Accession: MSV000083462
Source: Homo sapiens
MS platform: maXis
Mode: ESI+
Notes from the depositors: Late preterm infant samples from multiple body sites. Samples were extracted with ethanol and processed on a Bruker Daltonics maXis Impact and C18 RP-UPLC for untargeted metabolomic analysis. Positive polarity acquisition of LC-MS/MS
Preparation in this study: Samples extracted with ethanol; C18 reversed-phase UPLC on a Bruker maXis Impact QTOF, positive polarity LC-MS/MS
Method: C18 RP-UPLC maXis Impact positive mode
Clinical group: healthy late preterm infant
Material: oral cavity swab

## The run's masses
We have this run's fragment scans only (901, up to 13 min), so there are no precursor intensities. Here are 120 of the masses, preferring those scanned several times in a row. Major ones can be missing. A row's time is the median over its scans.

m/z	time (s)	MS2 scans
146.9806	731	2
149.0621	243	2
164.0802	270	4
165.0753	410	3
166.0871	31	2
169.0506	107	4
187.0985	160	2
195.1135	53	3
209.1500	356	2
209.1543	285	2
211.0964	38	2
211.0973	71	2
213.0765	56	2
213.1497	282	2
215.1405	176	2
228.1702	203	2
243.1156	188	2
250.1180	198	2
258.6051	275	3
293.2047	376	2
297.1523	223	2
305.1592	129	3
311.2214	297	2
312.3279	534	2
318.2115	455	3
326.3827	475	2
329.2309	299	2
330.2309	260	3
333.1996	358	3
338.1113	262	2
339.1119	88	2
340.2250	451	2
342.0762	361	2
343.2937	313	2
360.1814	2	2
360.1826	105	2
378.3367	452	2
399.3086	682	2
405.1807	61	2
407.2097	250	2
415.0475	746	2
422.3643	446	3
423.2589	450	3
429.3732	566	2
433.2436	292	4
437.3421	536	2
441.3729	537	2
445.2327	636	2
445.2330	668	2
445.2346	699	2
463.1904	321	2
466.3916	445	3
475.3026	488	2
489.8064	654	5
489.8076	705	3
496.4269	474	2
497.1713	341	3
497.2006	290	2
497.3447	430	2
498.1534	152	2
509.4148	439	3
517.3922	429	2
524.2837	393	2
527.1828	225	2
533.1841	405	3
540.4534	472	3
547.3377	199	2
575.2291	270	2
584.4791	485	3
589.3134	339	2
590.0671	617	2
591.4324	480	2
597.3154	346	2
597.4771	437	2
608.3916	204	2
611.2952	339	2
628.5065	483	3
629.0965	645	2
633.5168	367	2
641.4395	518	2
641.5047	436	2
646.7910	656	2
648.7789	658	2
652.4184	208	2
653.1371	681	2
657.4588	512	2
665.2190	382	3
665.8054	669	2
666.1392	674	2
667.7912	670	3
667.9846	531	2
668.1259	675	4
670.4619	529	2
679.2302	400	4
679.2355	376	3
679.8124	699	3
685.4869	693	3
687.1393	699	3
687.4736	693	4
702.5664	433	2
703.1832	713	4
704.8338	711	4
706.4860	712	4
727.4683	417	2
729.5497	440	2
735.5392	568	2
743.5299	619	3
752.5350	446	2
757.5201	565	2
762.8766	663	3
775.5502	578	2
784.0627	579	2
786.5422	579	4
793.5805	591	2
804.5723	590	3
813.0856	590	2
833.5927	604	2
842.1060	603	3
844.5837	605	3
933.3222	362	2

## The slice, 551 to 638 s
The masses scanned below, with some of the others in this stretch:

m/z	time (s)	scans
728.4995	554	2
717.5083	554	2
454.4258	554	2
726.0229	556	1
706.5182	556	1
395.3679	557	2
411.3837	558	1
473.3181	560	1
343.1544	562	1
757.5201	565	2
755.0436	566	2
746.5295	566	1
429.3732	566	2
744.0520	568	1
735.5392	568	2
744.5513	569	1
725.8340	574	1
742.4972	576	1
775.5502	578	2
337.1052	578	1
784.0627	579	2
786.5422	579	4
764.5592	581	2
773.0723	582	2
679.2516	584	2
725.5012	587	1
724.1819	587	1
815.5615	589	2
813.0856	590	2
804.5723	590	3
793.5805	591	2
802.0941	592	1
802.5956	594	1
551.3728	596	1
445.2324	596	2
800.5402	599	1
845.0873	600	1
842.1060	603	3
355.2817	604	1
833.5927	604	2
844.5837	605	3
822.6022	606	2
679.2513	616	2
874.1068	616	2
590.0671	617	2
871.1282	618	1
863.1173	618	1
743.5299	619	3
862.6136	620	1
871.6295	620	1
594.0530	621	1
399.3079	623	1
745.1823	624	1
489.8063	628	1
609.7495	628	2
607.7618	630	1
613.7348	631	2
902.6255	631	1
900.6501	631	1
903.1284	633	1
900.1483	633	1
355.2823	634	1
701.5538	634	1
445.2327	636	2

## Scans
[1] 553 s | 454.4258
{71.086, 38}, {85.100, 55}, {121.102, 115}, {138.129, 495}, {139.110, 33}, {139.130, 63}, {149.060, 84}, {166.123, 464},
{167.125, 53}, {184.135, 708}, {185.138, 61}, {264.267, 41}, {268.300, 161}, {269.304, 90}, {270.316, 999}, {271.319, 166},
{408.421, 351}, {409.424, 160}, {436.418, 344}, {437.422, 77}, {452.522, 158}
Tentatively 10-(octadecylamino)-10-oxodecanoic acid, CCCCCCCCCCCCCCCCCCNC(=O)CCCCCCCCC(=O)O or a related isomer (C28H55NO3, [M+H]+). Confidence 0.69. Class: Fatty Acyls.
Assigned peaks:
  436.418: C28H54NO2+ (H2O lost)
  408.421: C27H54NO+ (CH2O2 lost)
  270.316: C18H40N+
  268.300: C18H38N+
  264.267: C18H34N+
  184.135: C10H18NO2+
  166.123: C10H16NO+
  138.129: C9H16N+
  121.102: C9H13+
  85.100: C6H13+

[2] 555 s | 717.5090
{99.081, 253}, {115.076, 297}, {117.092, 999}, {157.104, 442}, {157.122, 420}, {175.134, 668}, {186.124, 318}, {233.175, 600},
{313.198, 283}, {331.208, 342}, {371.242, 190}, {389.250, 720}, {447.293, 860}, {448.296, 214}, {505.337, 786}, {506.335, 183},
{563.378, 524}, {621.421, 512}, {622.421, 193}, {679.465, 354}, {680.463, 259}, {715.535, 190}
Ranked ion formulas (unconfirmed): C39H74O9P+, score 0.34; C46H69O6+, score 0.15.

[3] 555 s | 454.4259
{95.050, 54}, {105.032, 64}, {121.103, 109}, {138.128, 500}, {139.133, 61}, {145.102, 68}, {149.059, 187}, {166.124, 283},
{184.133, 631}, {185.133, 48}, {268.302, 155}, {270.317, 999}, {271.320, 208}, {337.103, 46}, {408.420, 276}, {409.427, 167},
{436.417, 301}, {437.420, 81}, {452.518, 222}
Tentatively 10-(octadecylamino)-10-oxodecanoic acid, CCCCCCCCCCCCCCCCCCNC(=O)CCCCCCCCC(=O)O or a related isomer (C28H55NO3, [M+H]+). Confidence 0.67. Class: Fatty Acyls.
Assigned peaks:
  436.417: C28H54NO2+ (H2O lost)
  408.420: C27H54NO+ (CH2O2 lost)
  270.317: C18H40N+
  268.302: C18H38N+
  185.133: C14H17+
  184.133: C10H18NO2+
  166.124: C10H16NO+
  145.102: C11H13+
  138.128: C9H16N+
  121.103: C9H13+
  95.050: C6H7O+

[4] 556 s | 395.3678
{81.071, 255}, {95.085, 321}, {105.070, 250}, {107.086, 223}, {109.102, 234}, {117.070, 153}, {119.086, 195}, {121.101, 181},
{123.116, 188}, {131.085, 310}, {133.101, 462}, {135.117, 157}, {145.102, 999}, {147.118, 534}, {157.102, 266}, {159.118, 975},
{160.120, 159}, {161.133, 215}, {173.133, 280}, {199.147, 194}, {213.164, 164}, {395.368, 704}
Ion formula probably C29H47+. Confidence 0.88.
Assigned peaks:
  395.368: C29H47+ precursor
  213.164: C16H21+
  199.147: C15H19+
  173.133: C13H17+
  161.133: C12H17+
  159.118: C12H15+
  157.102: C12H13+
  147.118: C11H15+
  145.102: C11H13+
  135.117: C10H15+
  133.101: C10H13+
  131.085: C10H11+
  123.116: C9H15+
  121.101: C9H13+
  119.086: C9H11+
  117.070: C9H9+
  109.102: C8H13+
  107.086: C8H11+
  105.070: C8H9+
  95.085: C7H11+
  81.071: C6H9+
Chance of each structure:
  Ikshusterol, CCC(CCC(C)C1CCC2C3C(O)C=C4CC(O)CCC4(C)C3CCC12C)C(C)C as [M+H-2H2O]+ (0.19)
  Stigmast-4-ene-3,6-diol, CCC(CCC(C)C1CCC2C3CC(O)C4=CC(O)CCC4(C)C3CCC12C)C(C)C as [M+H-2H2O]+ (0.04)
  CCC(CCC(C)C1CCC2C3C=CC4=CC=CCC4(C)C3CCC12C)C(C)C as [M+H]+ (0.04)
  something else (0.73)

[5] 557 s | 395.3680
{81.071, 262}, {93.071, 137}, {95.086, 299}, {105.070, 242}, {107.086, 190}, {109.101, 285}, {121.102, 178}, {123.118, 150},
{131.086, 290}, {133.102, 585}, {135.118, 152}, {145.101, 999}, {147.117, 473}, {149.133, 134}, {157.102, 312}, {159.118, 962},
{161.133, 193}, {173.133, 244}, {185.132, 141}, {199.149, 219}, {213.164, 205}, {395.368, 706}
Likely formula C29H50O2 ([M+H-2H2O]+, ion C29H47+). Confidence 0.90. Class: Steroids and steroid derivatives.
Assigned peaks:
  395.368: C29H47+ precursor
  213.164: C16H21+
  199.149: C15H19+
  185.132: C14H17+
  173.133: C13H17+
  161.133: C12H17+
  159.118: C12H15+
  157.102: C12H13+
  149.133: C11H17+
  147.117: C11H15+
  145.101: C11H13+
  135.118: C10H15+
  133.102: C10H13+
  131.086: C10H11+
  123.118: C9H15+
  121.102: C9H13+
  109.101: C8H13+
  107.086: C8H11+
  105.070: C8H9+
  95.086: C7H11+
  93.071: C7H9+
  81.071: C6H9+

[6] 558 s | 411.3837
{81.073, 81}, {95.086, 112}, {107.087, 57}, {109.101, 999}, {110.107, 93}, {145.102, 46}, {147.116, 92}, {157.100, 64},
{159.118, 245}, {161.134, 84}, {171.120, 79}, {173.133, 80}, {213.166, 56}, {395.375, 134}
Likely formula C26H50O3 ([M+H]+, ion C26H51O3+). This scan alone may not settle the call. Confidence 0.87.
Assigned peaks:
  173.133: C13H17+
  161.134: C12H17+
  159.118: C12H15+
  147.116: C11H15+
  145.102: C11H13+
  109.101: C8H13+
  107.087: C8H11+
  95.086: C7H11+

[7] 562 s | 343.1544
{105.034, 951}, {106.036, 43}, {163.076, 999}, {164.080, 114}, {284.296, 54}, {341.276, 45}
Tentatively Di(propylene glycol) dibenzoate, CC(COCC(C)OC(=O)c1ccccc1)OC(=O)c1ccccc1 (C20H22O5, [M+H]+). Confidence 0.61. Class: Benzene and substituted derivatives.
Assigned peaks:
  163.076: C10H11O2+
  105.034: C7H5O+
Chance of each structure for C20H22O5 [M+H]+:
  Di(propylene glycol) dibenzoate, CC(COCC(C)OC(=O)c1ccccc1)OC(=O)c1ccccc1 (0.61)
  2-(2-benzoyloxypropoxy)propyl benzoate, CC(COC(=O)c1ccccc1)OCC(C)OC(=O)c1ccccc1 (0.11)
  3-(3-benzoyloxypropoxy)propyl benzoate, O=C(OCCCOCCCOC(=O)c1ccccc1)c1ccccc1 (0.10)
  2-(1-benzoyloxypropan-2-yloxy)propyl benzoate, CC(COC(=O)c1ccccc1)OC(C)COC(=O)c1ccccc1 (0.09)
  something else (0.09)

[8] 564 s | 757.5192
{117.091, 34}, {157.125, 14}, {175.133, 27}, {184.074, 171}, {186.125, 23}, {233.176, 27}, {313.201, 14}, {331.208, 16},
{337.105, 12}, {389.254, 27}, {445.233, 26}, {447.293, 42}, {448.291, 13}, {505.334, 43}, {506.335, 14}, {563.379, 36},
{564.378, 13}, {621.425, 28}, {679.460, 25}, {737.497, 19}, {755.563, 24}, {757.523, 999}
Ion formula probably C42H75N2NaO6P+. This ion alone may not settle the call. Confidence 0.76.
Assigned peaks:
  757.523: C42H75N2NaO6P+ precursor
  186.125: C11H17NNa+
  175.133: C9H19O3+
  157.125: C9H17O2+
  117.091: C6H13O2+

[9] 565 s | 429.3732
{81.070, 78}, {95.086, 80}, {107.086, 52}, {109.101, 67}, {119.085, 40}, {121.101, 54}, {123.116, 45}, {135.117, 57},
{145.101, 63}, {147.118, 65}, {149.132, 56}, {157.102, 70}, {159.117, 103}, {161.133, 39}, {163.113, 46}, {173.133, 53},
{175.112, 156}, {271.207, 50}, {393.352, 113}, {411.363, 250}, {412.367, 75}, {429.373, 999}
Tentatively CCC(CCC(C)C1CCC2C3C(=O)C=C4CC(O)CCC4(C)C3CCC12C)C(C)C or a related isomer (C29H48O2, [M+H]+). Confidence 0.51. Class: Steroids and steroid derivatives.
Assigned peaks:
  429.373: C29H49O2+ precursor
  411.363: C29H47O+ (H2O lost)
  393.352: C29H45+ (2 H2O lost)
  271.207: C19H27O+
  175.112: C12H15O+
  173.133: C13H17+
  163.113: C11H15O+
  161.133: C12H17+
  159.117: C12H15+
  157.102: C12H13+
  149.132: C11H17+
  147.118: C11H15+
  145.101: C11H13+
  135.117: C10H15+
  123.116: C9H15+
  121.101: C9H13+
  119.085: C9H11+
  109.101: C8H13+
  107.086: C8H11+
  95.086: C7H11+
  81.070: C6H9+
Chance of each structure for C29H48O2 [M+H]+:
  CCC(CCC(C)C1CCC2C3C(=O)C=C4CC(O)CCC4(C)C3CCC12C)C(C)C (0.24)
  6alpha-hydroxystigmast-4-en-3-one, CCC(CCC(C)C1CCC2C3CC(O)C4=CC(=O)CCC4(C)C3CCC12C)C(C)C (0.10)
  CCC(CCC(C)C1CCC2C3C(C=O)=C4CC(O)CCC4(C)C3CCC12C)C(C)C (0.05)
  something else (0.61)

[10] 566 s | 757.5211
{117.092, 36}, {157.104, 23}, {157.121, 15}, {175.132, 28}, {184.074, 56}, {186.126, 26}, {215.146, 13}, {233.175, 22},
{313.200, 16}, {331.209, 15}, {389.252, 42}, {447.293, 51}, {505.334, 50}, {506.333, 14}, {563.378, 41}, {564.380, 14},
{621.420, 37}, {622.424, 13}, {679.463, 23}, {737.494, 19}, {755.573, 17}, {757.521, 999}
Ion formula probably C42H75N2NaO6P+. This ion alone may not settle the call. Confidence 0.80.
Assigned peaks:
  757.521: C42H75N2NaO6P+ precursor
  215.146: C15H19O+
  186.126: C11H17NNa+
  175.132: C9H19O3+
  117.092: C6H13O2+

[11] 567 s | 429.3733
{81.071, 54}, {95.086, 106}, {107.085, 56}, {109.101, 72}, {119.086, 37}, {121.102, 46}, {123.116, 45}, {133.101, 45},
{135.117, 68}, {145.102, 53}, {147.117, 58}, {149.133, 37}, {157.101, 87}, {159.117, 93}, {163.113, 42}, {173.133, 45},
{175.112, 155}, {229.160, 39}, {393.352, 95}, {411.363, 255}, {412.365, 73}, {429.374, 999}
Tentatively CCC(CCC(C)C1CCC2C3C(=O)C=C4CC(O)CCC4(C)C3CCC12C)C(C)C or a related isomer (C29H48O2, [M+H]+). Confidence 0.51. Class: Steroids and steroid derivatives.
Assigned peaks:
  429.374: C29H49O2+ precursor
  411.363: C29H47O+ (H2O lost)
  393.352: C29H45+ (2 H2O lost)
  229.160: C16H21O+
  175.112: C12H15O+
  173.133: C13H17+
  163.113: C11H15O+
  159.117: C12H15+
  157.101: C12H13+
  149.133: C11H17+
  147.117: C11H15+
  145.102: C11H13+
  135.117: C10H15+
  133.101: C10H13+
  123.116: C9H15+
  121.102: C9H13+
  119.086: C9H11+
  109.101: C8H13+
  107.085: C8H11+
  95.086: C7H11+
  81.071: C6H9+
Chance of each structure for C29H48O2 [M+H]+:
  CCC(CCC(C)C1CCC2C3C(=O)C=C4CC(O)CCC4(C)C3CCC12C)C(C)C (0.24)
  6alpha-hydroxystigmast-4-en-3-one, CCC(CCC(C)C1CCC2C3CC(O)C4=CC(=O)CCC4(C)C3CCC12C)C(C)C (0.10)
  CCC(CCC(C)C1CCC2C3C(C=O)=C4CC(O)CCC4(C)C3CCC12C)C(C)C (0.05)
  something else (0.61)

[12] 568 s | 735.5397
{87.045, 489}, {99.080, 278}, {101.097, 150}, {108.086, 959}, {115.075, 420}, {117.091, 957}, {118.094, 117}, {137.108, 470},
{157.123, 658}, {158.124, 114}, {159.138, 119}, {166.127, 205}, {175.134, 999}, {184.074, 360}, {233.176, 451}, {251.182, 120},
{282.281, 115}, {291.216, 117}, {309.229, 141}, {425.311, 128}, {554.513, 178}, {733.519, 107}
Ion formula probably C42H76N2O6P+. This scan alone may not settle the call. Confidence 0.81.
Assigned peaks:
  282.281: C18H36NO+
  251.182: C19H23+
  184.074: C5H15NO4P+
  175.134: C9H19O3+
  159.138: C9H19O2+
  157.123: C9H17O2+
  117.091: C6H13O2+
  115.075: C6H11O2+
  101.097: C6H13O+
  99.080: C6H11O+
  87.045: C4H7O2+

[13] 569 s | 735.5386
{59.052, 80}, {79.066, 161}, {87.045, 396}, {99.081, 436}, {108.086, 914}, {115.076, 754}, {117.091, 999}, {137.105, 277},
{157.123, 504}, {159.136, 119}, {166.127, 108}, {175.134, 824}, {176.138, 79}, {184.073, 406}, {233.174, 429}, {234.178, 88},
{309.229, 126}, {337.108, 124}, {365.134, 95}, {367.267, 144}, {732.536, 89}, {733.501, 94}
Ion formula probably C42H76N2O6P+. This scan alone may not settle the call. Confidence 0.81.
Assigned peaks:
  367.267: C25H35O2+
  184.073: C5H15NO4P+
  175.134: C9H19O3+
  157.123: C9H17O2+
  117.091: C6H13O2+
  115.076: C6H11O2+
  99.081: C6H11O+
  87.045: C4H7O2+

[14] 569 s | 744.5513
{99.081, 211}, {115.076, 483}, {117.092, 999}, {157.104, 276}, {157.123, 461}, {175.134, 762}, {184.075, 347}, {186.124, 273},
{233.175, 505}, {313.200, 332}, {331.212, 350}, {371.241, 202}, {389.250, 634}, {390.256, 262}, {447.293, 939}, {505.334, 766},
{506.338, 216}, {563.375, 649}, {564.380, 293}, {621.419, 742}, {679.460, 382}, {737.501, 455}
Ion formula probably C41H79NO8P+.
Assigned peaks:
  563.375: C29H56O8P+
  505.334: C26H50O7P+
  233.175: C12H25O4+
  175.134: C9H19O3+
  157.123: C9H17O2+
  157.104: C12H13+
  117.092: C6H13O2+
  115.076: C6H11O2+
  99.081: C6H11O+

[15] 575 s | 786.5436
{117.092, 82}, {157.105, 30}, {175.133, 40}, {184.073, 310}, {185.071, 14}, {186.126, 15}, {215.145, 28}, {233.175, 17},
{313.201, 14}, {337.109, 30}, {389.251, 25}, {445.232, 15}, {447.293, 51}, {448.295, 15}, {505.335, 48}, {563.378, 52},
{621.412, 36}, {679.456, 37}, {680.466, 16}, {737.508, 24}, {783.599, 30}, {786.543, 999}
Ion formula probably C44H78NNaO7P+. This ion alone may not settle the call. Confidence 0.75.
Assigned peaks:
  786.543: C44H78NNaO7P+ precursor
  233.175: C12H25O4+
  215.145: C15H19O+
  186.126: C11H17NNa+
  175.133: C9H19O3+
  117.092: C6H13O2+

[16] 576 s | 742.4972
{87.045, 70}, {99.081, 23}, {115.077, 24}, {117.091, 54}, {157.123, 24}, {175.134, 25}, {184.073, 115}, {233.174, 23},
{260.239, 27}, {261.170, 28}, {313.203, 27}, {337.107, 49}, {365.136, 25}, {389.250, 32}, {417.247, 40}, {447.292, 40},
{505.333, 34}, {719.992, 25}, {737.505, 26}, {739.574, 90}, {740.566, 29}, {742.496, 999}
By mass alone: 115.077 C6H11O2+, 87.045 C4H7O2+.

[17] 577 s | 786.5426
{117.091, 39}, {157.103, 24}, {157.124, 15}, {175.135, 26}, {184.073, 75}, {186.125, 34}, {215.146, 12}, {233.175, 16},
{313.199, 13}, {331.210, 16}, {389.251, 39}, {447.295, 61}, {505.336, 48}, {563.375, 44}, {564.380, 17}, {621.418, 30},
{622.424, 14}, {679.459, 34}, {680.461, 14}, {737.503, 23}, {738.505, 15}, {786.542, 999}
Ion formula probably C44H78NNaO7P+. This ion alone may not settle the call. Confidence 0.79.
Assigned peaks:
  786.542: C44H78NNaO7P+ precursor
  233.175: C12H25O4+
  215.146: C15H19O+
  186.125: C11H17NNa+
  175.135: C9H19O3+
  157.124: C9H17O2+
  157.103: C12H13+
  117.091: C6H13O2+

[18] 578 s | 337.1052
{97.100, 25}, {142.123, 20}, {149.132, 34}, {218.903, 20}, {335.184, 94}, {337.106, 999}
Ion formula probably C18H18NaO5+. This scan alone may not settle the call.

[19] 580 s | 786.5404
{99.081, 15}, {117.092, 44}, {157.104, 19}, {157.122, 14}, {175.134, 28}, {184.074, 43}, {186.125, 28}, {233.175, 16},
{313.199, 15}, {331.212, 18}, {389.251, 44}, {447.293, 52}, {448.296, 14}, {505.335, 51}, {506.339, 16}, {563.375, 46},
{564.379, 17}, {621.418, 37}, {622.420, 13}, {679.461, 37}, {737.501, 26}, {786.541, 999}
Probably PC O-36:6, C44H78NO7P, as [M+Na]+. This ion alone may not settle the call. Confidence 0.71.
Assigned peaks:
  786.541: C44H78NNaO7P+ precursor
  233.175: C12H25O4+
  186.125: C11H17NNa+
  175.134: C9H19O3+
  157.122: C9H17O2+
  117.092: C6H13O2+
  99.081: C6H11O+

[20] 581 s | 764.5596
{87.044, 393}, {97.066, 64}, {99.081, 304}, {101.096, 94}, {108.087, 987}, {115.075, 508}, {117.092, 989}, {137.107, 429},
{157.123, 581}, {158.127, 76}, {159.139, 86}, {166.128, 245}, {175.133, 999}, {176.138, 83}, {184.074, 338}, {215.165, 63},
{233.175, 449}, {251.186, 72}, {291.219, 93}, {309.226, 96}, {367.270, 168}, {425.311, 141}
Comes out with scan 19, and together they fit one molecule, C44H78NO7P, as [M+Na]+ there and [M+H]+ here. Probably PC O-36:6, C44H78NO7P, as [M+H]+. This scan alone may not settle the call. Confidence 0.74.
Assigned peaks:
  425.311: C28H41O3+
  233.175: C12H25O4+
  215.165: C12H23O3+
  184.074: C5H15NO4P+
  175.133: C9H19O3+
  159.139: C9H19O2+
  157.123: C9H17O2+
  117.092: C6H13O2+
  115.075: C6H11O2+
  101.096: C6H13O+
  99.081: C6H11O+
  97.066: C6H9O+
  87.044: C4H7O2+

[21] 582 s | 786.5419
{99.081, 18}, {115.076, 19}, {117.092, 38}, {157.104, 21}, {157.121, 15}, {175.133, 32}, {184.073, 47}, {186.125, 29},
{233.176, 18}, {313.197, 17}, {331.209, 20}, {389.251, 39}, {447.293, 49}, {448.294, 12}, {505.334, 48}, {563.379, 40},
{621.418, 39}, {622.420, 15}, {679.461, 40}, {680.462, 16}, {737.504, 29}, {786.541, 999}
Ion formula probably C44H78NNaO7P+. This ion alone may not settle the call. Confidence 0.69.
Assigned peaks:
  786.541: C44H78NNaO7P+ precursor
  233.176: C12H25O4+
  186.125: C11H17NNa+
  175.133: C9H19O3+
  157.121: C9H17O2+
  117.092: C6H13O2+
  115.076: C6H11O2+
  99.081: C6H11O+

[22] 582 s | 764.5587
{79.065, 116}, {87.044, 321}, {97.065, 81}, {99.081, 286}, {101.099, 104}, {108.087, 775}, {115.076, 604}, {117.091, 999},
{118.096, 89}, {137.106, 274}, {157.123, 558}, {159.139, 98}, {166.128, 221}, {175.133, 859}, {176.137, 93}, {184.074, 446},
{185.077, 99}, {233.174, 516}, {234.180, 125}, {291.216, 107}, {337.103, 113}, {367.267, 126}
Elutes with scan 19, and together they fit one molecule, C44H78NO7P, as [M+Na]+ there and [M+H]+ here. Probably PC O-36:6, C44H78NO7P, as [M+H]+. This scan alone may not settle the call. Confidence 0.72.
Assigned peaks:
  233.174: C12H25O4+
  184.074: C5H15NO4P+
  175.133: C9H19O3+
  159.139: C9H19O2+
  157.123: C9H17O2+
  117.091: C6H13O2+
  115.076: C6H11O2+
  99.081: C6H11O+
  97.065: C6H9O+
  87.044: C4H7O2+

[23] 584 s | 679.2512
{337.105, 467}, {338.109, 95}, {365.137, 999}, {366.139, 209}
Ranked ion formulas (unconfirmed): C40H39O10+, score 0.13.

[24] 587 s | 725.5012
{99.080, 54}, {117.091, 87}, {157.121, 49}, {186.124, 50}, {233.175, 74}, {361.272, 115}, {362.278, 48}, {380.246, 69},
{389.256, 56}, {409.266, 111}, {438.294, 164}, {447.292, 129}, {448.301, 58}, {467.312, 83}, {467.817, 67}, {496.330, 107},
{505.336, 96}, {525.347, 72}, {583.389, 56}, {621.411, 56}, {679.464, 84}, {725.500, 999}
Mass differences fit C2H6O to 679.464.

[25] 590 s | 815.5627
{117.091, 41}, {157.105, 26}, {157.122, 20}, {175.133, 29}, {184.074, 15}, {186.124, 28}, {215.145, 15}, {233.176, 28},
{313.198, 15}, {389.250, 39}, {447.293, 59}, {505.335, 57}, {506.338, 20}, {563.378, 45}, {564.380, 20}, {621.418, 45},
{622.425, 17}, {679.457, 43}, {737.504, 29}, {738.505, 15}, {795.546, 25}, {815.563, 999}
Ion formula probably C46H81NaO8P+. This ion alone may not settle the call. Confidence 0.87.
Assigned peaks:
  815.563: C46H81NaO8P+ precursor
  233.176: C12H25O4+
  215.145: C15H19O+
  175.133: C9H19O3+
  157.122: C9H17O2+
  117.091: C6H13O2+

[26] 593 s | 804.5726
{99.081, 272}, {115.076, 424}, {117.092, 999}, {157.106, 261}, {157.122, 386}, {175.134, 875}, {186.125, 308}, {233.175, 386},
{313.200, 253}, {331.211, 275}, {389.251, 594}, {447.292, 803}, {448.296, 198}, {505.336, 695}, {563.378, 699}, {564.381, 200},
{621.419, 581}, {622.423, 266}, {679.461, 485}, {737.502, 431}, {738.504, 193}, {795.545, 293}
Not annotated.

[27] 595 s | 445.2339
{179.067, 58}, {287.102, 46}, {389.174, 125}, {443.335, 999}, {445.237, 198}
Ion formula probably C20H39NaO7P+. Some main peaks are unassigned, so the spectrum may be mixed.

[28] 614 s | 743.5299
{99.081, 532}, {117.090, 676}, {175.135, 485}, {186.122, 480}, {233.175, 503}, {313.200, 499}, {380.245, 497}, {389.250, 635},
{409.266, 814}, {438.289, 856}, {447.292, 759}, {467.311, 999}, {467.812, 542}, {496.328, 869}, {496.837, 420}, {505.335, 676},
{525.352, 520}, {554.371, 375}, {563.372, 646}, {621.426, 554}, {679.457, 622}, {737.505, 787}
Unassigned.

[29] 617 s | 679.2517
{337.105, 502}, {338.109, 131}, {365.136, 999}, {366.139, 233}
Ranked ion formulas (unconfirmed): C40H39O10+, score 0.15.

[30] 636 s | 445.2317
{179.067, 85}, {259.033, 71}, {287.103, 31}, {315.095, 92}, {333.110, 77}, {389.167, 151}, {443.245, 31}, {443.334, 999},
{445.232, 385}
Ion formula probably C20H39NaO7P+. Some main peaks are unassigned, so the spectrum may be mixed.

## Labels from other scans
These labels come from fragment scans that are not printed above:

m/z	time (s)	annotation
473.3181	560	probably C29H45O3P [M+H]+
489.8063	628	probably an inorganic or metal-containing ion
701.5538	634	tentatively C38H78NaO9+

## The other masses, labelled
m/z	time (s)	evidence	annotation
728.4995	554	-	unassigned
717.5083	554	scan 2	unassigned
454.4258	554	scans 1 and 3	tentatively 10-(octadecylamino)-10-oxodecanoic acid or an isomer, C28H55NO3 [M+H]+, usually a lab contaminant
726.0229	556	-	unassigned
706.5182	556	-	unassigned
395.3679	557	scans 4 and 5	probably C29H50O2 [M+H-2H2O]+
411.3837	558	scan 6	probably C26H50O3 [M+H]+
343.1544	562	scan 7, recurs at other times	tentatively Di(propylene glycol) dibenzoate, C20H22O5 [M+H]+, usually a lab contaminant (perhaps background, or a peak's tail)
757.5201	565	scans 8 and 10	tentatively C42H75N2NaO6P+
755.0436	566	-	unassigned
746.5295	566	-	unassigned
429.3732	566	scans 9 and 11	tentatively CCC(CCC(C)C1CCC2C3C(=O)C=C4CC(O)CCC4(C)C3CCC12C)C(C)C or an isomer, C29H48O2 [M+H]+
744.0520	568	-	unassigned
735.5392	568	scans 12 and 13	tentatively C42H76N2O6P+
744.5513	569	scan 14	tentatively C41H79NO8P+
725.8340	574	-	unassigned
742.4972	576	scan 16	unassigned
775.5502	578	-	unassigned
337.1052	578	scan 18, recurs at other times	tentatively C18H18NaO5+ (perhaps background, or a peak's tail)
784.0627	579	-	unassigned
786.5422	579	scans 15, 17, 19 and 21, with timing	probably [M+Na]+ of the molecule that gives 764.5592 (likely PC O-36:6)
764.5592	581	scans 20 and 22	likely PC O-36:6, C44H78NO7P [M+H]+
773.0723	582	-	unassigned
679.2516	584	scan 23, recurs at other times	unassigned (perhaps background, or a peak's tail)
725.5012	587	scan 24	unassigned
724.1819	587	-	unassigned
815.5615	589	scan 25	tentatively C46H81NaO8P+
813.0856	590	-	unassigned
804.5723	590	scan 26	unassigned
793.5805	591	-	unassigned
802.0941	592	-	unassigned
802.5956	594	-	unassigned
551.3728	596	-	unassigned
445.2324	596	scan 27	tentatively C20H39NaO7P+ (the spectrum may be mixed)
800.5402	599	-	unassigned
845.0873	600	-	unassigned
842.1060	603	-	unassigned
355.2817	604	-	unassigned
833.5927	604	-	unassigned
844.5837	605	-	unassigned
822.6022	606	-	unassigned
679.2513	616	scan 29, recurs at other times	unassigned (perhaps background, or a peak's tail)
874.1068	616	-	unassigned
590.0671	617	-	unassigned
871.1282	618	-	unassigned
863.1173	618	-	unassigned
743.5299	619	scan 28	unassigned
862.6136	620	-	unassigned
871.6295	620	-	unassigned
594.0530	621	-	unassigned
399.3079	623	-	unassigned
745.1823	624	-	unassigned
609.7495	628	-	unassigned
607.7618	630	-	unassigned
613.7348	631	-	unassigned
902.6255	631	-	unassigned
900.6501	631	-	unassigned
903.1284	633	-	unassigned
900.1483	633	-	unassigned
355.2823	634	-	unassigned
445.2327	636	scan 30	tentatively C20H39NaO7P+ (the spectrum may be mixed)

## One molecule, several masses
- At 581 s, 2 masses probably come from one molecule, likely PC O-36:6 (C44H78NO7P): 764.5592 [M+H]+ and 786.5422 [M+Na]+.